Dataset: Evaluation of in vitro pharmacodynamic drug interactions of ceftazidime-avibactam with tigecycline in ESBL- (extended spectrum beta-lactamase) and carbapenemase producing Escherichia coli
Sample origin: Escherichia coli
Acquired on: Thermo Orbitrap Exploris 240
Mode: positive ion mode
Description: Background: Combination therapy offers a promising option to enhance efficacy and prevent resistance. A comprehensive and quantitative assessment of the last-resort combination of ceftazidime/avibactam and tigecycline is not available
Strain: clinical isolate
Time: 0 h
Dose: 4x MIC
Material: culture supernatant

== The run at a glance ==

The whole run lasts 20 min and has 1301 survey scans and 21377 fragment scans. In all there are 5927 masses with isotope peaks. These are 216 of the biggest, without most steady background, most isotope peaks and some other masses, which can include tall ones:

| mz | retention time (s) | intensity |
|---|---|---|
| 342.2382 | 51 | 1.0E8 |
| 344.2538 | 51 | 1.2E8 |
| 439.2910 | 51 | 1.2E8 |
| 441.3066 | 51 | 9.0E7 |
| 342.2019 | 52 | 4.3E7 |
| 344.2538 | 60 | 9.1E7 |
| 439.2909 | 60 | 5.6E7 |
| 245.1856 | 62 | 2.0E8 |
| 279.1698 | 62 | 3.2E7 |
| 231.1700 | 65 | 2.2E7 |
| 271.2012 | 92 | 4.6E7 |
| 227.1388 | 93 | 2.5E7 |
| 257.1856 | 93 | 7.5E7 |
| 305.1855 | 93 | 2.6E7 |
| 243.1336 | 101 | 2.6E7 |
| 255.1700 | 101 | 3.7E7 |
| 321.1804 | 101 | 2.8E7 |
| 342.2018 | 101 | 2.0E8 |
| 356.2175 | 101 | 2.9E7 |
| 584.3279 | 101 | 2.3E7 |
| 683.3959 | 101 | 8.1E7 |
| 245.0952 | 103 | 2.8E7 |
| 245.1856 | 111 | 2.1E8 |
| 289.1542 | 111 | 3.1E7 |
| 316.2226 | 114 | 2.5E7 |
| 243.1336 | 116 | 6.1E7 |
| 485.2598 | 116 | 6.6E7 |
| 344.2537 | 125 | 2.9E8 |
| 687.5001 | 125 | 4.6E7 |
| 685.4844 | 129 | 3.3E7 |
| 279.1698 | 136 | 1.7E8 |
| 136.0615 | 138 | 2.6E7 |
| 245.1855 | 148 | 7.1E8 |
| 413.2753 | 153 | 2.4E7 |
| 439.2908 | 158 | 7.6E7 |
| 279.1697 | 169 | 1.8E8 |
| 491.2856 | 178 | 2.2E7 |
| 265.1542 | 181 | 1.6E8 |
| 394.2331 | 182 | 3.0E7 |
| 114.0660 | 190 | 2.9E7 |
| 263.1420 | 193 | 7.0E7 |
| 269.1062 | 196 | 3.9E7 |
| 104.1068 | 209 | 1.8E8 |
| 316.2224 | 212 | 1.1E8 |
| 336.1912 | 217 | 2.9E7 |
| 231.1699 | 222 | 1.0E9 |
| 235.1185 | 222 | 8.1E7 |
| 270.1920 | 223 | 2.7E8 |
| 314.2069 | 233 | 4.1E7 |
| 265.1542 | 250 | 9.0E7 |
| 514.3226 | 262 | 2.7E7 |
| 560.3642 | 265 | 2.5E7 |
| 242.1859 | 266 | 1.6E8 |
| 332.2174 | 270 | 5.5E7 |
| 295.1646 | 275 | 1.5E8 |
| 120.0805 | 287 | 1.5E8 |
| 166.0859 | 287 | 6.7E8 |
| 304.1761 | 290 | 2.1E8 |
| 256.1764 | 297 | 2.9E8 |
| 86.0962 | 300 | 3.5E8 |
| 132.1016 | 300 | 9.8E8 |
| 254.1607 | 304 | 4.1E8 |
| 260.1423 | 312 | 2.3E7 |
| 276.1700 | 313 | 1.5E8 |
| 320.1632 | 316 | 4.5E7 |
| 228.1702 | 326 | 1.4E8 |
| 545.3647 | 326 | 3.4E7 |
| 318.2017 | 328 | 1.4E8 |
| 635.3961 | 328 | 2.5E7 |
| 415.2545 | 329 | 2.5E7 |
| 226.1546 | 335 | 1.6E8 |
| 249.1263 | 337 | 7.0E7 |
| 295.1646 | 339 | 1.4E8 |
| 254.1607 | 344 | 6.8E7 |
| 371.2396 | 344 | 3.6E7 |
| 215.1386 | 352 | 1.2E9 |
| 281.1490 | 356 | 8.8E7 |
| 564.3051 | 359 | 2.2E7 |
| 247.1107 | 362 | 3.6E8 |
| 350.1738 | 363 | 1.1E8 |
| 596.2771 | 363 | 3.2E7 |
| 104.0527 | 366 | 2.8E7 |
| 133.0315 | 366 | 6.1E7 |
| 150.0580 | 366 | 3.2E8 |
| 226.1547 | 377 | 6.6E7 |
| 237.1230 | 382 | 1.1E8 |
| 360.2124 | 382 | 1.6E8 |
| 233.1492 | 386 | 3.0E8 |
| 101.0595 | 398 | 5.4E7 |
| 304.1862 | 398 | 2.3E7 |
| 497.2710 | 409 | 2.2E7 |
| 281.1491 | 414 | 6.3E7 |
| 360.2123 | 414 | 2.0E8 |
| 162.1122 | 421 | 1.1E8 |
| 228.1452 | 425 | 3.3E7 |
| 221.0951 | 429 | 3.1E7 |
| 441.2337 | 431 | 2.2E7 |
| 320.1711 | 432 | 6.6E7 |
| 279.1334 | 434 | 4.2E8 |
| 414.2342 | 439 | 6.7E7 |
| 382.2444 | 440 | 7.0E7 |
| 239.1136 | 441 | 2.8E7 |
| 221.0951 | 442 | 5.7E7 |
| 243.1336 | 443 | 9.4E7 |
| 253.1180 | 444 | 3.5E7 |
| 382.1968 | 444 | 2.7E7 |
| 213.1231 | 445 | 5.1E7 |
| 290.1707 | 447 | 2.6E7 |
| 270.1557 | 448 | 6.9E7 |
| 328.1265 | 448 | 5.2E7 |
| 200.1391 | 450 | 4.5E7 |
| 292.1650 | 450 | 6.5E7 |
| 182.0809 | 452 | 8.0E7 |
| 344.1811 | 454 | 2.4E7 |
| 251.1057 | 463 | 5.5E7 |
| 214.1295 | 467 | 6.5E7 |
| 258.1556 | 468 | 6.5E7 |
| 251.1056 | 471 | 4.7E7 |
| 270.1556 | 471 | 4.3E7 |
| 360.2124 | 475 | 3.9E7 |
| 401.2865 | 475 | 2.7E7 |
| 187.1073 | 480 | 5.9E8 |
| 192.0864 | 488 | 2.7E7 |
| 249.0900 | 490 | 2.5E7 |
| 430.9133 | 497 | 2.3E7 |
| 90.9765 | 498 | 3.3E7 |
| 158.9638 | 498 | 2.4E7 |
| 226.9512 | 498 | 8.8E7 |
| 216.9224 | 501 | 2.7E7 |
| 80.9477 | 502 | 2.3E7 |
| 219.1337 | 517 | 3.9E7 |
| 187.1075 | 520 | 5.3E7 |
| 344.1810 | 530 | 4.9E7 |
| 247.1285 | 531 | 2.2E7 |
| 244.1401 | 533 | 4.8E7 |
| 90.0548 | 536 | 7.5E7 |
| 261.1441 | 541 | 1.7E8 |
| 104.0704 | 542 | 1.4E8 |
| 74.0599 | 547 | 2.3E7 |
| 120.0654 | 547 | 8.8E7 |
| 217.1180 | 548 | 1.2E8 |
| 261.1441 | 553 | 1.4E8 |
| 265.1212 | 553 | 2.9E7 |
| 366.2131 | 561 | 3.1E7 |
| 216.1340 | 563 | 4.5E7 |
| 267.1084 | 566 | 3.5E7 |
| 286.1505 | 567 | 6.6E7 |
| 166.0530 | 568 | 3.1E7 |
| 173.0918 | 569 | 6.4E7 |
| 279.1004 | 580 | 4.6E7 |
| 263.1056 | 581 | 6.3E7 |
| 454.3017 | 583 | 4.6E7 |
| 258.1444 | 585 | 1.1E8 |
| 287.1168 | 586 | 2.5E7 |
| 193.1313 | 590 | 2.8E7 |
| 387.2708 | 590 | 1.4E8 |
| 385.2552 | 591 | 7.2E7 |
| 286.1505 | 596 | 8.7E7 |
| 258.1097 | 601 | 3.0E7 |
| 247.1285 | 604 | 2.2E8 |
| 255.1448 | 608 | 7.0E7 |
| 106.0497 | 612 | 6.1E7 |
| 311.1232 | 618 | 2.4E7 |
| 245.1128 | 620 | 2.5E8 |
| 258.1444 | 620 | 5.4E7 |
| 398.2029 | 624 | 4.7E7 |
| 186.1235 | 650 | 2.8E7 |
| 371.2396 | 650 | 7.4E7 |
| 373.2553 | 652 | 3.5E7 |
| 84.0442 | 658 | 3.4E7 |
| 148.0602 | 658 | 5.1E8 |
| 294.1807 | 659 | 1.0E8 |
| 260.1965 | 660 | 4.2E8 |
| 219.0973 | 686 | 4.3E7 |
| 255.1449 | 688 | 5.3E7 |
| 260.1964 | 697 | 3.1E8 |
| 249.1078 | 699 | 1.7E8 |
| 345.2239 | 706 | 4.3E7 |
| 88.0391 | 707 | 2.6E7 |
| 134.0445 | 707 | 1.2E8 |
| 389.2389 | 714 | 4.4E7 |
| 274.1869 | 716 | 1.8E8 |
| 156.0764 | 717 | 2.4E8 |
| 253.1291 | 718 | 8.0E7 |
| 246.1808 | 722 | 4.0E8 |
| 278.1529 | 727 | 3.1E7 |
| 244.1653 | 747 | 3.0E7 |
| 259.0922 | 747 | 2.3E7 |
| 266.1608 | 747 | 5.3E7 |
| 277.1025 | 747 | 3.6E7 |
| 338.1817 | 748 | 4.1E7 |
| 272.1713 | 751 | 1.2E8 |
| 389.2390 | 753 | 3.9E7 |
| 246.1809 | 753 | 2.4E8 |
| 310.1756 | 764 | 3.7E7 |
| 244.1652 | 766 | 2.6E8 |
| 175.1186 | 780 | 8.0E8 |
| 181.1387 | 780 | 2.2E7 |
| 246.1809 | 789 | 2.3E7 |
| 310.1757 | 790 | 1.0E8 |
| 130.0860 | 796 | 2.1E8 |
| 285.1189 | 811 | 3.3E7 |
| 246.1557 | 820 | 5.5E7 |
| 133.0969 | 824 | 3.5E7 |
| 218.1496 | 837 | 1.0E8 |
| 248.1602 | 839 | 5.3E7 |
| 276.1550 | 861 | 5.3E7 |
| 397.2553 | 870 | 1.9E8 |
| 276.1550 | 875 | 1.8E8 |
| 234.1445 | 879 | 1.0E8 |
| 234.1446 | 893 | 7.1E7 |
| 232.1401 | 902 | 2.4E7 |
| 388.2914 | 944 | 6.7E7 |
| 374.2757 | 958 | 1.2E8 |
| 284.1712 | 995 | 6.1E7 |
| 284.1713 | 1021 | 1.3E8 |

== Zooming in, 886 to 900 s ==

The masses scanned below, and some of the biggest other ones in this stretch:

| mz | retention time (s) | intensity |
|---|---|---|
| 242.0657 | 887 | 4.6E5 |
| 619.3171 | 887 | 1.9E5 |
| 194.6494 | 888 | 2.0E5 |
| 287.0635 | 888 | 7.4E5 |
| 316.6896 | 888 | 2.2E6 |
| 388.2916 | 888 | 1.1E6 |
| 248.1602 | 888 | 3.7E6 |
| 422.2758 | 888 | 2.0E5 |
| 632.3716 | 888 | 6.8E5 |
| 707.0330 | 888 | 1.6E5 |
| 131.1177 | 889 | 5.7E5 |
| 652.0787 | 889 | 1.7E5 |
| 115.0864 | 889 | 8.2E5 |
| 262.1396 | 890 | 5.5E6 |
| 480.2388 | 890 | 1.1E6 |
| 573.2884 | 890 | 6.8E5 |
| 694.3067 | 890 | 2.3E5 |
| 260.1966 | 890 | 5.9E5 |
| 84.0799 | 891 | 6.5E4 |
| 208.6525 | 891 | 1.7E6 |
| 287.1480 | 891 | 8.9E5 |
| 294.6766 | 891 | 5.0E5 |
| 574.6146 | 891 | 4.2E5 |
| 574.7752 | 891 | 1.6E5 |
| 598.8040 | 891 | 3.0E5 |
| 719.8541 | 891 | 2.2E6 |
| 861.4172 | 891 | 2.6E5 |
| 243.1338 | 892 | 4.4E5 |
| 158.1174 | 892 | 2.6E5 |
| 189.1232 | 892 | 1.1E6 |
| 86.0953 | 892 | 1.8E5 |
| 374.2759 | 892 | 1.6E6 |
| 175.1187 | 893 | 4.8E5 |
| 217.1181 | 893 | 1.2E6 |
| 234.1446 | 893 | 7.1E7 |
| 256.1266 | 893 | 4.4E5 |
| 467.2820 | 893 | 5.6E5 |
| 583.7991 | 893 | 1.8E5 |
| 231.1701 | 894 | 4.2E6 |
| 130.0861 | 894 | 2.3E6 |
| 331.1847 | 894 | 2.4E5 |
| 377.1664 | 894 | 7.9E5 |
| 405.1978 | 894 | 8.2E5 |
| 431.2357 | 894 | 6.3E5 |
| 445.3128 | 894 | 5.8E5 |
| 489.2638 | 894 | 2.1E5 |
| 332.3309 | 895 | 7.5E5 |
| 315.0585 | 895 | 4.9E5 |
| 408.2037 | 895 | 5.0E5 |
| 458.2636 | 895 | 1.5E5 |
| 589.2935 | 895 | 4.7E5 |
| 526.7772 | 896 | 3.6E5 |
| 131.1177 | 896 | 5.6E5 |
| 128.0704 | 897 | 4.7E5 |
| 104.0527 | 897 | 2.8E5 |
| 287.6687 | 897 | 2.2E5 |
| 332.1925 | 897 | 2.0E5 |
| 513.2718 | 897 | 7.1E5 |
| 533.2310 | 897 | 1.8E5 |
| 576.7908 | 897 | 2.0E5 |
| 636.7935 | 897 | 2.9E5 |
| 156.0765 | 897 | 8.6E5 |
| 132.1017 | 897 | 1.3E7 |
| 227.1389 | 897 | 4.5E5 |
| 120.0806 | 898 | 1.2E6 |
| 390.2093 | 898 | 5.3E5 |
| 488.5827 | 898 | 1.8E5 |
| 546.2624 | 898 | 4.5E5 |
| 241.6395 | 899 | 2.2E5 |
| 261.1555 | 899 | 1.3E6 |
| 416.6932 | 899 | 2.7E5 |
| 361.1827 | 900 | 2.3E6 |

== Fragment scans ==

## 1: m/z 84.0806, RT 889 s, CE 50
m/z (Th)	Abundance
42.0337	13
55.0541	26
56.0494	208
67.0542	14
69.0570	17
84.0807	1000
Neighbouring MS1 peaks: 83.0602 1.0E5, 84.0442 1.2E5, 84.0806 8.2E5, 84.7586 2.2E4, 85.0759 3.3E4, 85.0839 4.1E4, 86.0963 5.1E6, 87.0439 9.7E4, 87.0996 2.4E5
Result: Composition C5H10N+; not identified further. May be an in-source fragment.
Fragment ions:
84.0807 = precursor
67.0542 = C5H7+ (NH3 lost)
56.0494 = C3H6N+ (C2H4 lost)
55.0541 = C4H7+ (CH3N lost)
42.0337 = C2H4N+ (C3H6 lost)

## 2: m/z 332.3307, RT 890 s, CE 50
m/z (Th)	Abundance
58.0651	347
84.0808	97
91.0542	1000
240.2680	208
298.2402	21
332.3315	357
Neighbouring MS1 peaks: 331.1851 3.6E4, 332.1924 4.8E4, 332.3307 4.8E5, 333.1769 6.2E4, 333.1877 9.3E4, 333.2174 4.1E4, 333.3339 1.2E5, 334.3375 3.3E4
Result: Composition C23H42N+; not identified further. Class: Benzene and substituted derivatives.
Fragment ions:
332.3315 = precursor
240.2680 = C16H34N+ (C7H8 lost)
91.0542 = C7H7+
84.0808 = C5H10N+
58.0651 = C3H8N+

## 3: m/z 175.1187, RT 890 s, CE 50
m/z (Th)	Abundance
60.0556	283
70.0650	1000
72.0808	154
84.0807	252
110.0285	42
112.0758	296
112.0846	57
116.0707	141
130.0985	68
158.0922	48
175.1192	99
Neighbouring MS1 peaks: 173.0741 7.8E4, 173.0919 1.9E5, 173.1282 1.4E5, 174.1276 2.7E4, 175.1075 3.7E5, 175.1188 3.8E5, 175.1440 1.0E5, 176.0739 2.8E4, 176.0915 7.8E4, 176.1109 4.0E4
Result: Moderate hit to Arginine, N=C(N)NCCCC(N)C(=O)O; C6H14N4O2 as [M+H]+. The formula is firmer than the structure. Belongs to Organic acids and derivatives / Carboxylic acids and derivatives.
Fragment ions:
175.1192 = precursor
158.0922 = C6H12N3O2+ (NH3 lost)
116.0707 = C5H10NO2+ (CH5N3 lost)
72.0808 = C4H10N+ (C2H5N3O2 lost)
70.0650 = C4H8N+ (C2H7N3O2 lost)

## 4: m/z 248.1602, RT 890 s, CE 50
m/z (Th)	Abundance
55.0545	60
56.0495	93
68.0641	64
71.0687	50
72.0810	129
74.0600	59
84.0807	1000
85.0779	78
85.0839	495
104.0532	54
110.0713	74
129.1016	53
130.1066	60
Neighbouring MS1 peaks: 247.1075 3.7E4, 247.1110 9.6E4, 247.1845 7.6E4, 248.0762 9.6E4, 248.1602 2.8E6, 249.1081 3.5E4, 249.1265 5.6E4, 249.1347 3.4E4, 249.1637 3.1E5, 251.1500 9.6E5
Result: Ion C10H22N3O4+, likely [M+H]+ of C10H21N3O4; structure open. Class: Carboxylic acids and derivatives.
Chance of each structure for C10H21N3O4 [M+H]+:
Thr-Lys, CC(O)C(N)C(=O)NC(CCCCN)C(=O)O: 0.52
Lysyl threonine, CC(O)C(NC(=O)C(N)CCCCN)C(=O)O: 0.03
none of these: 0.45
Fragment ions:
129.1016 = C6H13N2O+ (C4H9NO3 lost)
110.0713 = C5H8N3+
84.0807 = C5H10N+ (C5H12N2O4 lost)
74.0600 = C3H8NO+ (C7H14N2O3 lost)
72.0810 = C4H10N+ (C6H12N2O4 lost)
56.0495 = C3H6N+ (C7H16N2O4 lost)
55.0545 = C4H7+ (C6H15N3O4 lost)

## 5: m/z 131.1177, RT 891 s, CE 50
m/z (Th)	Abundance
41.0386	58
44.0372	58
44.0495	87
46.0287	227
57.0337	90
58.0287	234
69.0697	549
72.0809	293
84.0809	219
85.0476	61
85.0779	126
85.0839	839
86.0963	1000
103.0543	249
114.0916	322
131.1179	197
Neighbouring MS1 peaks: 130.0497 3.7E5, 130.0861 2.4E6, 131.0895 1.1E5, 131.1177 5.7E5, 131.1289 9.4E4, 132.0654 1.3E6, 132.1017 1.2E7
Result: Ion C6H15N2O+, likely [M+H]+ of C6H14N2O; structure open. Class: Carboxylic acids and derivatives.
Chance of each structure for C6H14N2O [M+H]+:
N-(5-aminopentyl)formamide, NCCCCCNC=O: 0.45
none of these: 0.55
Fragment ions:
131.1179 = precursor
114.0916 = C6H12NO+ (NH3 lost)
86.0963 = C5H12N+ (CH3NO lost)
84.0809 = C5H10N+ (CH5NO lost)
72.0809 = C4H10N+ (C2H5NO lost)
69.0697 = C5H9+ (CH6N2O lost)
58.0287 = C2H4NO+ (C4H11N lost)
57.0337 = C3H5O+ (C3H10N2 lost)
46.0287 = CH4NO+ (C5H11N lost)
44.0495 = C2H6N+ (C4H9NO lost)
41.0386 = C3H5+ (C3H10N2O lost)

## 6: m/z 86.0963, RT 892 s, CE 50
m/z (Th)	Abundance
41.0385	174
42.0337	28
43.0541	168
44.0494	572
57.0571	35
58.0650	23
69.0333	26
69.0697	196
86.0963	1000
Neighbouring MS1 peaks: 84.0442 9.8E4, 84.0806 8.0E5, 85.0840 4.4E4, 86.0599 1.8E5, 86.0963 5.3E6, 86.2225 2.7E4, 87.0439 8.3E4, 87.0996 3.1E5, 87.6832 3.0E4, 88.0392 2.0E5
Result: Composition C5H12N+; not identified further. May be an in-source fragment.
Fragment ions:
86.0963 = precursor
69.0697 = C5H9+ (NH3 lost)
44.0494 = C2H6N+ (C3H6 lost)
43.0541 = C3H7+ (C2H5N lost)
42.0337 = C2H4N+ (C3H8 lost)
41.0385 = C3H5+ (C2H7N lost)

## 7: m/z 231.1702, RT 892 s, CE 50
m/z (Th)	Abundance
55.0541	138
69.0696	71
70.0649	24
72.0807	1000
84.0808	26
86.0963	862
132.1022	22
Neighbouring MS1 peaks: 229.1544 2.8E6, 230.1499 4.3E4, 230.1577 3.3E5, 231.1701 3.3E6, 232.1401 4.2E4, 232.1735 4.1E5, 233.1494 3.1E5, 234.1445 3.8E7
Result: Level 2: ValylIsoleucine | C11H22N2O3 | [M+H]+ | CCC(C)C(NC(=O)C(N)C(C)C)C(=O)O Isomers are not excluded. Class: Organic acids and derivatives > Carboxylic acids and derivatives.
Fragment ions:
132.1022 = C6H14NO2+ (C5H9NO lost)
86.0963 = C5H12N+ (C6H11NO3 lost)
84.0808 = C5H10N+ (C6H13NO3 lost)
72.0807 = C4H10N+ (C7H13NO3 lost)
70.0649 = C4H8N+ (C7H15NO3 lost)
55.0541 = C4H7+ (C7H16N2O3 lost)

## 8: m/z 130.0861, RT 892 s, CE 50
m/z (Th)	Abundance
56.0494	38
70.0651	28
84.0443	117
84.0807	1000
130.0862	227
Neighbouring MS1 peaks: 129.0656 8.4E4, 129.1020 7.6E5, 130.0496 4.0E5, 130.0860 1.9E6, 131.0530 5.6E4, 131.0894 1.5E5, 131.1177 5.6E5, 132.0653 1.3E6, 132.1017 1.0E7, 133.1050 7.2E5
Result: Composition C6H12NO2+; not identified further. Class: Carboxylic acids and derivatives. May be an in-source fragment.
Fragment ions:
130.0862 = precursor
84.0807 = C5H10N+ (CH2O2 lost)
84.0443 = C4H6NO+ (C2H6O lost)

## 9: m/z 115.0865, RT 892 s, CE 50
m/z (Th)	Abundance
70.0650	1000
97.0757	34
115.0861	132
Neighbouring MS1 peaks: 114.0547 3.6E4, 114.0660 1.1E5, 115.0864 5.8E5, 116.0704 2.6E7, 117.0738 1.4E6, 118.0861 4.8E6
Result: Ion C5H11N2O+, likely [M+H]+ of C5H10N2O; structure open.
Chance of each structure:
3-aminopiperidin-2-one, NC1CCCNC1=O as [M+H]+: 0.12
Ornithine, NCCCC(N)C(=O)O as [M+H-H2O]+: 0.12
prolinamide, NC(=O)C1CCCN1 as [M+H]+: 0.11
none of these: 0.65
Fragment ions:
115.0861 = precursor
70.0650 = C4H8N+ (CH3NO lost)

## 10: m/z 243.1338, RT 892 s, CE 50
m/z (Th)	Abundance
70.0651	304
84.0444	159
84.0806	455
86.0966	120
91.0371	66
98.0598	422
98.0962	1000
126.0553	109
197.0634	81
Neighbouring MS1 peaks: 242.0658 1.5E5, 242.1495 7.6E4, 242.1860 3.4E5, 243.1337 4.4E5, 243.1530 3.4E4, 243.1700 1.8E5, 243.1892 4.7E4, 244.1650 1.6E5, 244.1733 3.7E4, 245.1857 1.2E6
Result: Composition C11H19N2O4+; not identified further.
Fragment ions:
126.0553 = C6H8NO2+ (C5H11NO2 lost)
98.0962 = C6H12N+ (C5H7NO4 lost)
98.0598 = C5H8NO+ (C6H11NO3 lost)
86.0966 = C5H12N+ (C6H7NO4 lost)
84.0806 = C5H10N+ (C6H9NO4 lost)
84.0444 = C4H6NO+ (C7H13NO3 lost)
70.0651 = C4H8N+ (C7H11NO4 lost)

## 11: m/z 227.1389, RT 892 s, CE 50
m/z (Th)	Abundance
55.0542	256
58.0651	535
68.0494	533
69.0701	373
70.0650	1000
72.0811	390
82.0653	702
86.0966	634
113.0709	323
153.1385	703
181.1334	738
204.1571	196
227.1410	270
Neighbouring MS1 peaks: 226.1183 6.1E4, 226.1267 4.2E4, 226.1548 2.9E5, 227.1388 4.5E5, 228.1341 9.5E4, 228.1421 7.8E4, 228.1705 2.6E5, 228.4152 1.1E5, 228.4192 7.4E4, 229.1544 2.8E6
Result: Ion C11H19N2O3+, likely [M+H]+ of C11H18N2O3; structure open. Class: Carboxylic acids and derivatives.
Chance of each structure for C11H18N2O3 [M+H]+:
cyclo(L-Leu-L-4-Hyp), CC(C)CC1NC(=O)C2CC(O)CN2C1=O: 0.12
CC(C)CC1NC(=O)C2C(O)CCN2C1=O: 0.10
CCC(C)C1NC(=O)C2C(O)CCN2C1=O: 0.07
CCC(C)C1NC(=O)C2CCC(O)N2C1=O: 0.04
Staphyloamide A, CCC(C)C1NC(=O)C2(O)CCCN2C1=O: 0.04
none of these: 0.63
Fragment ions:
227.1410 = precursor
181.1334 = C10H17N2O+ (CH2O2 lost)
153.1385 = C9H17N2+ (C2H2O3 lost)
113.0709 = C5H9N2O+ (C6H10O2 lost)
86.0966 = C5H12N+ (C6H7NO3 lost)
82.0653 = C5H8N+ (C6H11NO3 lost)
72.0811 = C4H10N+ (C7H9NO3 lost)
70.0650 = C4H8N+ (C7H11NO3 lost)
69.0701 = C5H9+ (C6H10N2O3 lost)
68.0494 = C4H6N+ (C7H13NO3 lost)
58.0651 = C3H8N+ (C8H11NO3 lost)
55.0542 = C4H7+ (C7H12N2O3 lost)

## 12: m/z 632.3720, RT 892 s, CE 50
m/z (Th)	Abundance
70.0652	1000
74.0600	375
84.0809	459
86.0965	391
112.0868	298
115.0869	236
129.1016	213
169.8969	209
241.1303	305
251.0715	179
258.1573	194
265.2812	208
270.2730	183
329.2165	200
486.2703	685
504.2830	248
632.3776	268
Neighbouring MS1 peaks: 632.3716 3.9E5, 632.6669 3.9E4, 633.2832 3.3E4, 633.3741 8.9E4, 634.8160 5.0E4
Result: Ion C26H50N9O9+, likely [M+H]+ of C26H49N9O9; structure open. Class: Carboxylic acids and derivatives.
Fragment ions:
632.3776 = precursor
329.2165 = C13H27N7O3+•
241.1303 = C12H19NO4+•
129.1016 = C6H13N2O+
115.0869 = C5H11N2O+
112.0868 = C5H10N3+
86.0965 = C5H12N+
84.0809 = C5H10N+
74.0600 = C3H8NO+
70.0652 = C4H8N+

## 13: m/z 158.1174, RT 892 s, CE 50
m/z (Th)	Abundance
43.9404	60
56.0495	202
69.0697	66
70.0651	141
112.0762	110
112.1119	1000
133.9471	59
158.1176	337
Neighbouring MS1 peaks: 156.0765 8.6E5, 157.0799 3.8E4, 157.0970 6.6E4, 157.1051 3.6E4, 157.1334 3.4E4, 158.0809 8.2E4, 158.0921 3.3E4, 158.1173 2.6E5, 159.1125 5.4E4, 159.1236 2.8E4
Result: Ion C8H16NO2+, likely [M+H]+ of C8H15NO2; structure open. Class: Carboxylic acids and derivatives.
Chance of each structure for C8H15NO2 [M+H]+:
2-(ethenylamino)-4-methylpentanoic acid, C=CNC(CC(C)C)C(=O)O: 0.18
2-methyl-4-(2-methylpropyl)-1,3-oxazolidin-5-one, CC(C)CC1NC(C)OC1=O: 0.09
2-(pentylideneamino)propanoic acid, CCCCC=NC(C)C(=O)O: 0.06
C=CNC(C(=O)O)C(C)CC (in silico): 0.05
none of these: 0.62
Fragment ions:
158.1176 = precursor
112.1119 = C7H14N+ (CH2O2 lost)
112.0762 = C6H10NO+ (C2H6O lost)
70.0651 = C4H8N+ (C4H8O2 lost)
69.0697 = C5H9+ (C3H7NO2 lost)
56.0495 = C3H6N+ (C5H10O2 lost)

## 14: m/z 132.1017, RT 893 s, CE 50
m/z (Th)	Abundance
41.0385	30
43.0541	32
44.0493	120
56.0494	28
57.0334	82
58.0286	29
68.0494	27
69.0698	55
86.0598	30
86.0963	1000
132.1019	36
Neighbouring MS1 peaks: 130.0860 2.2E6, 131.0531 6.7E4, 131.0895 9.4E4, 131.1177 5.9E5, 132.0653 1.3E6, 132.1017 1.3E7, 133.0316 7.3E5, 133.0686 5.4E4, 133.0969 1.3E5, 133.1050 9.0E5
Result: Level 3: C6H13NO2 | [M+H]+ | Leucine or isomer | CC(C)CC(N)C(=O)O Ambiguous: Norleucine (CCCCC(N)C(=O)O) fits too. Belongs to Carboxylic acids and derivatives.
Fragment ions:
132.1019 = precursor
86.0963 = C5H12N+ (CH2O2 lost)
69.0698 = C5H9+ (CH5NO2 lost)
44.0493 = C2H6N+ (C4H8O2 lost)
43.0541 = C3H7+ (C3H7NO2 lost)
41.0385 = C3H5+ (C3H9NO2 lost)

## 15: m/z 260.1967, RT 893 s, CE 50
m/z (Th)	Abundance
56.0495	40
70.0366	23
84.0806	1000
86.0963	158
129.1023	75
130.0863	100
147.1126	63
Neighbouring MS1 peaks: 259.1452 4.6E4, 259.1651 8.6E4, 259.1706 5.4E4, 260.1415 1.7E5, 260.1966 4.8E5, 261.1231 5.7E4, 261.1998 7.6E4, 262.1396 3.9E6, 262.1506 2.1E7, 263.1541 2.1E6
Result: [M+H]+ of H-Lys-Leu-OH (C12H25N3O3); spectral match. CC(C)CC(NC(=O)C(N)CCCCN)C(=O)O Alternative with the same formula: Lysyl-Isoleucine (CCC(C)C(NC(=O)C(N)CCCCN)C(=O)O). Compound class: Organic acids and derivatives > Carboxylic acids and derivatives.
Fragment ions:
147.1126 = C6H15N2O2+ (C6H11NO lost)
130.0863 = C6H12NO2+ (C6H14N2O lost)
129.1023 = C6H13N2O+ (C6H13NO2 lost)
86.0963 = C5H12N+ (C7H14N2O3 lost)
84.0806 = C5H10N+ (C7H16N2O3 lost)
56.0495 = C3H6N+

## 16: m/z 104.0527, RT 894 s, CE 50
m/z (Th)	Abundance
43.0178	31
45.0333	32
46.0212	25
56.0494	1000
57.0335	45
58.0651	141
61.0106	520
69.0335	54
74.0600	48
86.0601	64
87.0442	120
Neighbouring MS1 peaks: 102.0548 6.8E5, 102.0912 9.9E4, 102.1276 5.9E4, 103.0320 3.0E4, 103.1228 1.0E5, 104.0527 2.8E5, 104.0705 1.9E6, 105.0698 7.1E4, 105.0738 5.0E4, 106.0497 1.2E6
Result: Composition C4H10NS+; not identified further. May be an in-source fragment.
Fragment ions:
61.0106 = C2H5S+ (C2H5N lost)
58.0651 = C3H8N+ (CH2S lost)
56.0494 = C3H6N+ (CH4S lost)

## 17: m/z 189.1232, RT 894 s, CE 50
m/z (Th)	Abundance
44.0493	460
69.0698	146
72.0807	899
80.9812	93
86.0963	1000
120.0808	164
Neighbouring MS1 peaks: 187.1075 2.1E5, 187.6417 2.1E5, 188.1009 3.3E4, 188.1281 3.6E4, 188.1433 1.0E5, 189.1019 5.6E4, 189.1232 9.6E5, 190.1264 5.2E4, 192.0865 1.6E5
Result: Ion C8H17N2O3+, likely [M+H]+ of C8H16N2O3; structure open. Class: Carboxylic acids and derivatives.
Fragment ions:
86.0963 = C5H12N+ (C3H5NO3 lost)
72.0807 = C4H10N+ (C4H7NO3 lost)
69.0698 = C5H9+ (C3H8N2O3 lost)
44.0493 = C2H6N+ (C6H11NO3 lost)

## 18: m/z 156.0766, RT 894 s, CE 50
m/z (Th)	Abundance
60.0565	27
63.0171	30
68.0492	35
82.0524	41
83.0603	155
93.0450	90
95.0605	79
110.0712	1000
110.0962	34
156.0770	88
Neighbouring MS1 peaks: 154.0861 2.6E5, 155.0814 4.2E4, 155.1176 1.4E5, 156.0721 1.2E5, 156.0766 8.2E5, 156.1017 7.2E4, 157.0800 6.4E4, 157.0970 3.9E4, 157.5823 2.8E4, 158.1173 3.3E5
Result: histidine, C6H9N3O2, [M+H]+, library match (level 2). SMILES NC(Cc1cnc[nH]1)C(=O)O. Belongs to Organic acids and derivatives > Carboxylic acids and derivatives.
Fragment ions:
156.0770 = precursor
110.0712 = C5H8N3+ histidine immonium
95.0605 = C5H7N2+ (CH3NO2 lost)
93.0450 = C5H5N2+ (CH5NO2 lost)
83.0603 = C4H7N2+ from *Cc1cnc[nH]1
68.0492 = C4H6N+ (C2H4N2O2 lost)

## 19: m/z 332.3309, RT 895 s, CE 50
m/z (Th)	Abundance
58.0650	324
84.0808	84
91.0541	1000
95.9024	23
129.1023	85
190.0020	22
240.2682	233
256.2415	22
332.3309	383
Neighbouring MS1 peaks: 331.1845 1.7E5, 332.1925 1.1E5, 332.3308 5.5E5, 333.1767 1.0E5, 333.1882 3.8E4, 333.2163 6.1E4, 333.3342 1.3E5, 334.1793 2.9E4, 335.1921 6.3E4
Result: Composition C23H42N+; not identified further. Class: Benzene and substituted derivatives.
Fragment ions:
332.3309 = precursor
240.2682 = C16H34N+ (C7H8 lost)
91.0541 = C7H7+
84.0808 = C5H10N+
58.0650 = C3H8N+

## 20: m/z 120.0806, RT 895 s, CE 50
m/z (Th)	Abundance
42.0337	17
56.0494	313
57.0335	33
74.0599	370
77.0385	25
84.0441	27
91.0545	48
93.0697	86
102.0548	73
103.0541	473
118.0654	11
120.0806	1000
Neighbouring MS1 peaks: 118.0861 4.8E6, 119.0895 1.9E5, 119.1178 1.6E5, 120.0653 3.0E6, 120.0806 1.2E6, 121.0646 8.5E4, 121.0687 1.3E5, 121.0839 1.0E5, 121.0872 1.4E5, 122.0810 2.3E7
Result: Composition C8H10N+; not identified further. May be an in-source fragment.
Fragment ions:
120.0806 = precursor
103.0541 = C8H7+ (NH3 lost)
93.0697 = C7H9+ (HCN lost)
91.0545 = C7H7+ (CH3N lost)
77.0385 = C6H5+ (C2H5N lost)
56.0494 = C3H6N+ (C5H4 lost)

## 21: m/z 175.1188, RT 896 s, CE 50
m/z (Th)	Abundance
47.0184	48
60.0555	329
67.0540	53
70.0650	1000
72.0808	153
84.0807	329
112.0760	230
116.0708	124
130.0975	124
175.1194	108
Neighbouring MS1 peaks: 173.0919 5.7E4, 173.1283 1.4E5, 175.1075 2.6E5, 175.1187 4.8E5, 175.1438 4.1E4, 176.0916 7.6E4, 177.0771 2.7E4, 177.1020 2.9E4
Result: Level 3: C6H14N4O2 | [M+H]+ | Arginine or isomer | N=C(N)NCCCC(N)C(=O)O. Compound class: Organic acids and derivatives > Carboxylic acids and derivatives.
Fragment ions:
175.1194 = precursor
130.0975 = C5H12N3O+ (CH3NO lost)
116.0708 = C5H10NO2+ (CH5N3 lost)
72.0808 = C4H10N+ (C2H5N3O2 lost)
70.0650 = C4H8N+ (C2H7N3O2 lost)

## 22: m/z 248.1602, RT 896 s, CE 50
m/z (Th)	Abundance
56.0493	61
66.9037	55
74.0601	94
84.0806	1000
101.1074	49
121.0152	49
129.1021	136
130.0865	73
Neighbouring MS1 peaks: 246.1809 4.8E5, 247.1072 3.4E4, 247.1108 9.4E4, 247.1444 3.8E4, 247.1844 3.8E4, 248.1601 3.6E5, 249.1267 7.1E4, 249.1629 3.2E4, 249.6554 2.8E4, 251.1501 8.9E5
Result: Ion C10H22N3O4+, likely [M+H]+ of C10H21N3O4; structure open. Class: Carboxylic acids and derivatives.
Chance of each structure for C10H21N3O4 [M+H]+:
Lysyl threonine, CC(O)C(NC(=O)C(N)CCCCN)C(=O)O: 0.31
Thr-Lys, CC(O)C(N)C(=O)NC(CCCCN)C(=O)O: 0.05
none of these: 0.64
Fragment ions:
130.0865 = C6H12NO2+ (C4H10N2O2 lost)
129.1021 = C6H13N2O+ (C4H9NO3 lost)
101.1074 = C5H13N2+ (C5H9NO4 lost)
84.0806 = C5H10N+ (C5H12N2O4 lost)
74.0601 = C3H8NO+ (C7H14N2O3 lost)
56.0493 = C3H6N+ (C7H16N2O4 lost)

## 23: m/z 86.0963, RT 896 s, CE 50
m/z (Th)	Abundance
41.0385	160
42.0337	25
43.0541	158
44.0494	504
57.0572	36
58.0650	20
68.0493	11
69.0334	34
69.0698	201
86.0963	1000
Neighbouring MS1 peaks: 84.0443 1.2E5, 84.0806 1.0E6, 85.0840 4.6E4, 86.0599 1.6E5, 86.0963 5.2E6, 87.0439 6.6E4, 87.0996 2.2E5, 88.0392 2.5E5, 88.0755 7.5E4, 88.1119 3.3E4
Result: Composition C5H12N+; not identified further. May be an in-source fragment.
Fragment ions:
86.0963 = precursor
69.0698 = C5H9+ (NH3 lost)
44.0494 = C2H6N+ (C3H6 lost)
43.0541 = C3H7+ (C2H5N lost)
42.0337 = C2H4N+ (C3H8 lost)
41.0385 = C3H5+ (C2H7N lost)

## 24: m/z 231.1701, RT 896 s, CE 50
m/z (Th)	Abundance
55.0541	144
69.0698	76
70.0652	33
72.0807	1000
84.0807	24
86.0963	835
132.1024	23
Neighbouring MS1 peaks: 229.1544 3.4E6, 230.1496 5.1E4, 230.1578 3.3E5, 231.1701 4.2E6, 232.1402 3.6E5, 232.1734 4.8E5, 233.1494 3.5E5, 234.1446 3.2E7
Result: C11H22N2O3, seen as [M+H]+. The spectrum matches ValylIsoleucine, CCC(C)C(NC(=O)C(N)C(C)C)C(=O)O (MSI level 2). Regioisomers cannot be ruled out by MS2. Class: Carboxylic acids and derivatives.
Fragment ions:
132.1024 = C6H14NO2+ (C5H9NO lost)
86.0963 = C5H12N+ (C6H11NO3 lost)
84.0807 = C5H10N+ (C6H13NO3 lost)
72.0807 = C4H10N+ (C7H13NO3 lost)
70.0652 = C4H8N+ (C7H15NO3 lost)
55.0541 = C4H7+ (C7H16N2O3 lost)

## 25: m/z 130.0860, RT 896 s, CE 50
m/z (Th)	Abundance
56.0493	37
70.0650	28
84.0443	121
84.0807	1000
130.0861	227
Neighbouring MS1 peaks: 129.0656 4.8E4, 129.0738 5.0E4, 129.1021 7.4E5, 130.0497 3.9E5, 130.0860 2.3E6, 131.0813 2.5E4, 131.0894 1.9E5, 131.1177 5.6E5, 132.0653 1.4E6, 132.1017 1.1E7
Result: Composition C6H12NO2+; not identified further. Class: Carboxylic acids and derivatives. May be an in-source fragment.
Fragment ions:
130.0861 = precursor
84.0807 = C5H10N+ (CH2O2 lost)
84.0443 = C4H6NO+ (C2H6O lost)

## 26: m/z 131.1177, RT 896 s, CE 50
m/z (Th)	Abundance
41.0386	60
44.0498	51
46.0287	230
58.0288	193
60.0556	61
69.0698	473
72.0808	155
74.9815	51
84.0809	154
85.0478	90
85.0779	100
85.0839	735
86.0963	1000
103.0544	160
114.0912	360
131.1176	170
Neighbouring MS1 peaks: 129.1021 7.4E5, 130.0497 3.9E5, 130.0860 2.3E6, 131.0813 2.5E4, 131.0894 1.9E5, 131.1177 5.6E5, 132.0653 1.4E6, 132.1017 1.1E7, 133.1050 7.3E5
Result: Ion C6H15N2O+, likely [M+H]+ of C6H14N2O; structure open. Class: Carboxylic acids and derivatives.
Chance of each structure for C6H14N2O [M+H]+:
N-(5-aminopentyl)formamide, NCCCCCNC=O: 0.45
none of these: 0.55
Fragment ions:
131.1176 = precursor
114.0912 = C6H12NO+ (NH3 lost)
86.0963 = C5H12N+ (CH3NO lost)
84.0809 = C5H10N+ (CH5NO lost)
72.0808 = C4H10N+ (C2H5NO lost)
69.0698 = C5H9+ (CH6N2O lost)
58.0288 = C2H4NO+ (C4H11N lost)
46.0287 = CH4NO+ (C5H11N lost)
44.0498 = C2H6N+ (C4H9NO lost)
41.0386 = C3H5+ (C3H10N2O lost)

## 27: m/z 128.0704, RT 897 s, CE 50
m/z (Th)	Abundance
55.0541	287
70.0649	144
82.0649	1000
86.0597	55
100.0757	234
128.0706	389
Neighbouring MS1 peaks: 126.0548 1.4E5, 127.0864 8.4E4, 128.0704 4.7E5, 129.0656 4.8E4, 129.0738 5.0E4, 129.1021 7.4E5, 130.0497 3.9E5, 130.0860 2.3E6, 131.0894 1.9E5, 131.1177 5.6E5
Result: Composition C6H10NO2+; not identified further.
Fragment ions:
128.0706 = precursor
100.0757 = C5H10NO+ (CO lost)
86.0597 = C4H8NO+ (C2H2O lost)
82.0649 = C5H8N+ (CH2O2 lost)
70.0649 = C4H8N+ (C2H2O2 lost)
55.0541 = C4H7+ (C2H3NO2 lost)

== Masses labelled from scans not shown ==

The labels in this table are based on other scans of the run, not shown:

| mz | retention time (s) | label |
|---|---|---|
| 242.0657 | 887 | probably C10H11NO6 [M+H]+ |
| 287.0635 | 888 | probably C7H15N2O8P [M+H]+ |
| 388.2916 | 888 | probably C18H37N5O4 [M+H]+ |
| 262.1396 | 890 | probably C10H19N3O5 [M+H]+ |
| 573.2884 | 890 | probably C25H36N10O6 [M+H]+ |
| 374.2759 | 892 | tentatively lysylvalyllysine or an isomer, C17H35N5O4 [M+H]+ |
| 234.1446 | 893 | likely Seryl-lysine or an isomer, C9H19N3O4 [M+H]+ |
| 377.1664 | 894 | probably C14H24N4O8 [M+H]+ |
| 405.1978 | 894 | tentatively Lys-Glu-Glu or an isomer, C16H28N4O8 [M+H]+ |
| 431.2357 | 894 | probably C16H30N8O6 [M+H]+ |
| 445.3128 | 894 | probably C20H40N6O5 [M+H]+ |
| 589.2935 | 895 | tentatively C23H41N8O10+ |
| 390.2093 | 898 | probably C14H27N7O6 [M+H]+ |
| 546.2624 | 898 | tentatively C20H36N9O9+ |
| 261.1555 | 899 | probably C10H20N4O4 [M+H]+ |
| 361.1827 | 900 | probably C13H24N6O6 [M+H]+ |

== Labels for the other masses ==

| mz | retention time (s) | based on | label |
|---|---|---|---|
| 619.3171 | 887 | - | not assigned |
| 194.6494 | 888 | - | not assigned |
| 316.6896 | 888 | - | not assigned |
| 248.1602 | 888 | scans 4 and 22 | probably C10H21N3O4 [M+H]+ |
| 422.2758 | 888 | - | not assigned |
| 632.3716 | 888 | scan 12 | probably C26H49N9O9 [M+H]+ |
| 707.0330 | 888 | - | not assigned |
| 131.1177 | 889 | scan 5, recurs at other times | probably C6H14N2O [M+H]+ (perhaps background, or a peak's tail) |
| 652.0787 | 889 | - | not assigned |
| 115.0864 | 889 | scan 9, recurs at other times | probably C5H10N2O [M+H]+ (perhaps background, or a peak's tail) |
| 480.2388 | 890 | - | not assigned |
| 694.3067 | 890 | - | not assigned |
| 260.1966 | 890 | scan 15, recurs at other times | putatively H-Lys-Leu-OH or an isomer, C12H25N3O3 [M+H]+ (perhaps background, or a peak's tail) |
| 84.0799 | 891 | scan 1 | C5H10N+ |
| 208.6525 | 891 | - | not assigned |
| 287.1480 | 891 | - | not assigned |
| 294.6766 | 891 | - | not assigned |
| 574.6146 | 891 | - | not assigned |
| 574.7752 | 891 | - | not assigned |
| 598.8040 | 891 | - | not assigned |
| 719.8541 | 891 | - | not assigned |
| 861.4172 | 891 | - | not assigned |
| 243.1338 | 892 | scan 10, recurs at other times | C11H19N2O4+ (perhaps background, or a peak's tail) |
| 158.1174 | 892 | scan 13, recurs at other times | probably C8H15NO2 [M+H]+ (perhaps background, or a peak's tail) |
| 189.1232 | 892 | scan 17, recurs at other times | probably C8H16N2O3 [M+H]+ (perhaps background, or a peak's tail) |
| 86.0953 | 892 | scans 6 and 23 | C5H12N+ |
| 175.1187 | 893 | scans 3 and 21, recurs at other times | tentatively Arginine or an isomer, C6H14N4O2 [M+H]+ (perhaps background, or a peak's tail) |
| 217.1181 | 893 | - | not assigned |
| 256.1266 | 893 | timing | probably [M+Na]+ of the molecule that gives 234.1446 (likely Seryl-lysine or an isomer) |
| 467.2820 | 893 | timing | probably [2M+H]+ of the molecule that gives 234.1446 (likely Seryl-lysine or an isomer) |
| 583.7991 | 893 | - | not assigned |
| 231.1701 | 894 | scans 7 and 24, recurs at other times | putatively ValylIsoleucine or an isomer, C11H22N2O3 [M+H]+ (perhaps background, or a peak's tail) |
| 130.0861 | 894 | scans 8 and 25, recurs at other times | C6H12NO2+ (perhaps background, or a peak's tail) |
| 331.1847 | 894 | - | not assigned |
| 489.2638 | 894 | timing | probably [2M+Na]+ of the molecule that gives 234.1446 (likely Seryl-lysine or an isomer) |
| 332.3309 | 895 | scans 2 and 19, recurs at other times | C23H42N+ (perhaps background, or a peak's tail) |
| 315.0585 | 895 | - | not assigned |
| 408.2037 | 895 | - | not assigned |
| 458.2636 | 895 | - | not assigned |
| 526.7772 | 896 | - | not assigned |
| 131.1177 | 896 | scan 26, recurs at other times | probably C6H14N2O [M+H]+ (perhaps background, or a peak's tail) |
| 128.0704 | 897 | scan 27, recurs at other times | C6H10NO2+ (perhaps background, or a peak's tail) |
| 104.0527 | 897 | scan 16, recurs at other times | C4H10NS+ (perhaps background, or a peak's tail) |
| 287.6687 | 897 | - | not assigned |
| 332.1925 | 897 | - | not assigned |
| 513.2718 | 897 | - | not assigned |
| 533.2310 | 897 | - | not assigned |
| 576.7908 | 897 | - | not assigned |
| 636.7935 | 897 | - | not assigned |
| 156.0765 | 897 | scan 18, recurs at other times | putatively histidine, C6H9N3O2 [M+H]+ (perhaps background, or a peak's tail) |
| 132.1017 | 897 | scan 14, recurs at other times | tentatively Leucine or an isomer, C6H13NO2 [M+H]+ (perhaps background, or a peak's tail) |
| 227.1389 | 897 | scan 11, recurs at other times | probably C11H18N2O3 [M+H]+ (perhaps background, or a peak's tail) |
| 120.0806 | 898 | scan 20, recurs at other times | C8H10N+ (perhaps background, or a peak's tail) |
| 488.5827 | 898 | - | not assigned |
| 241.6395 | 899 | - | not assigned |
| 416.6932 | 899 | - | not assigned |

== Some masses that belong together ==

- At 893 s, 4 masses probably come from one molecule, likely Seryl-lysine or an isomer (C9H19N3O4): 234.1446 [M+H]+, 256.1266 [M+Na]+, 467.2820 [2M+H]+ and 489.2638 [2M+Na]+.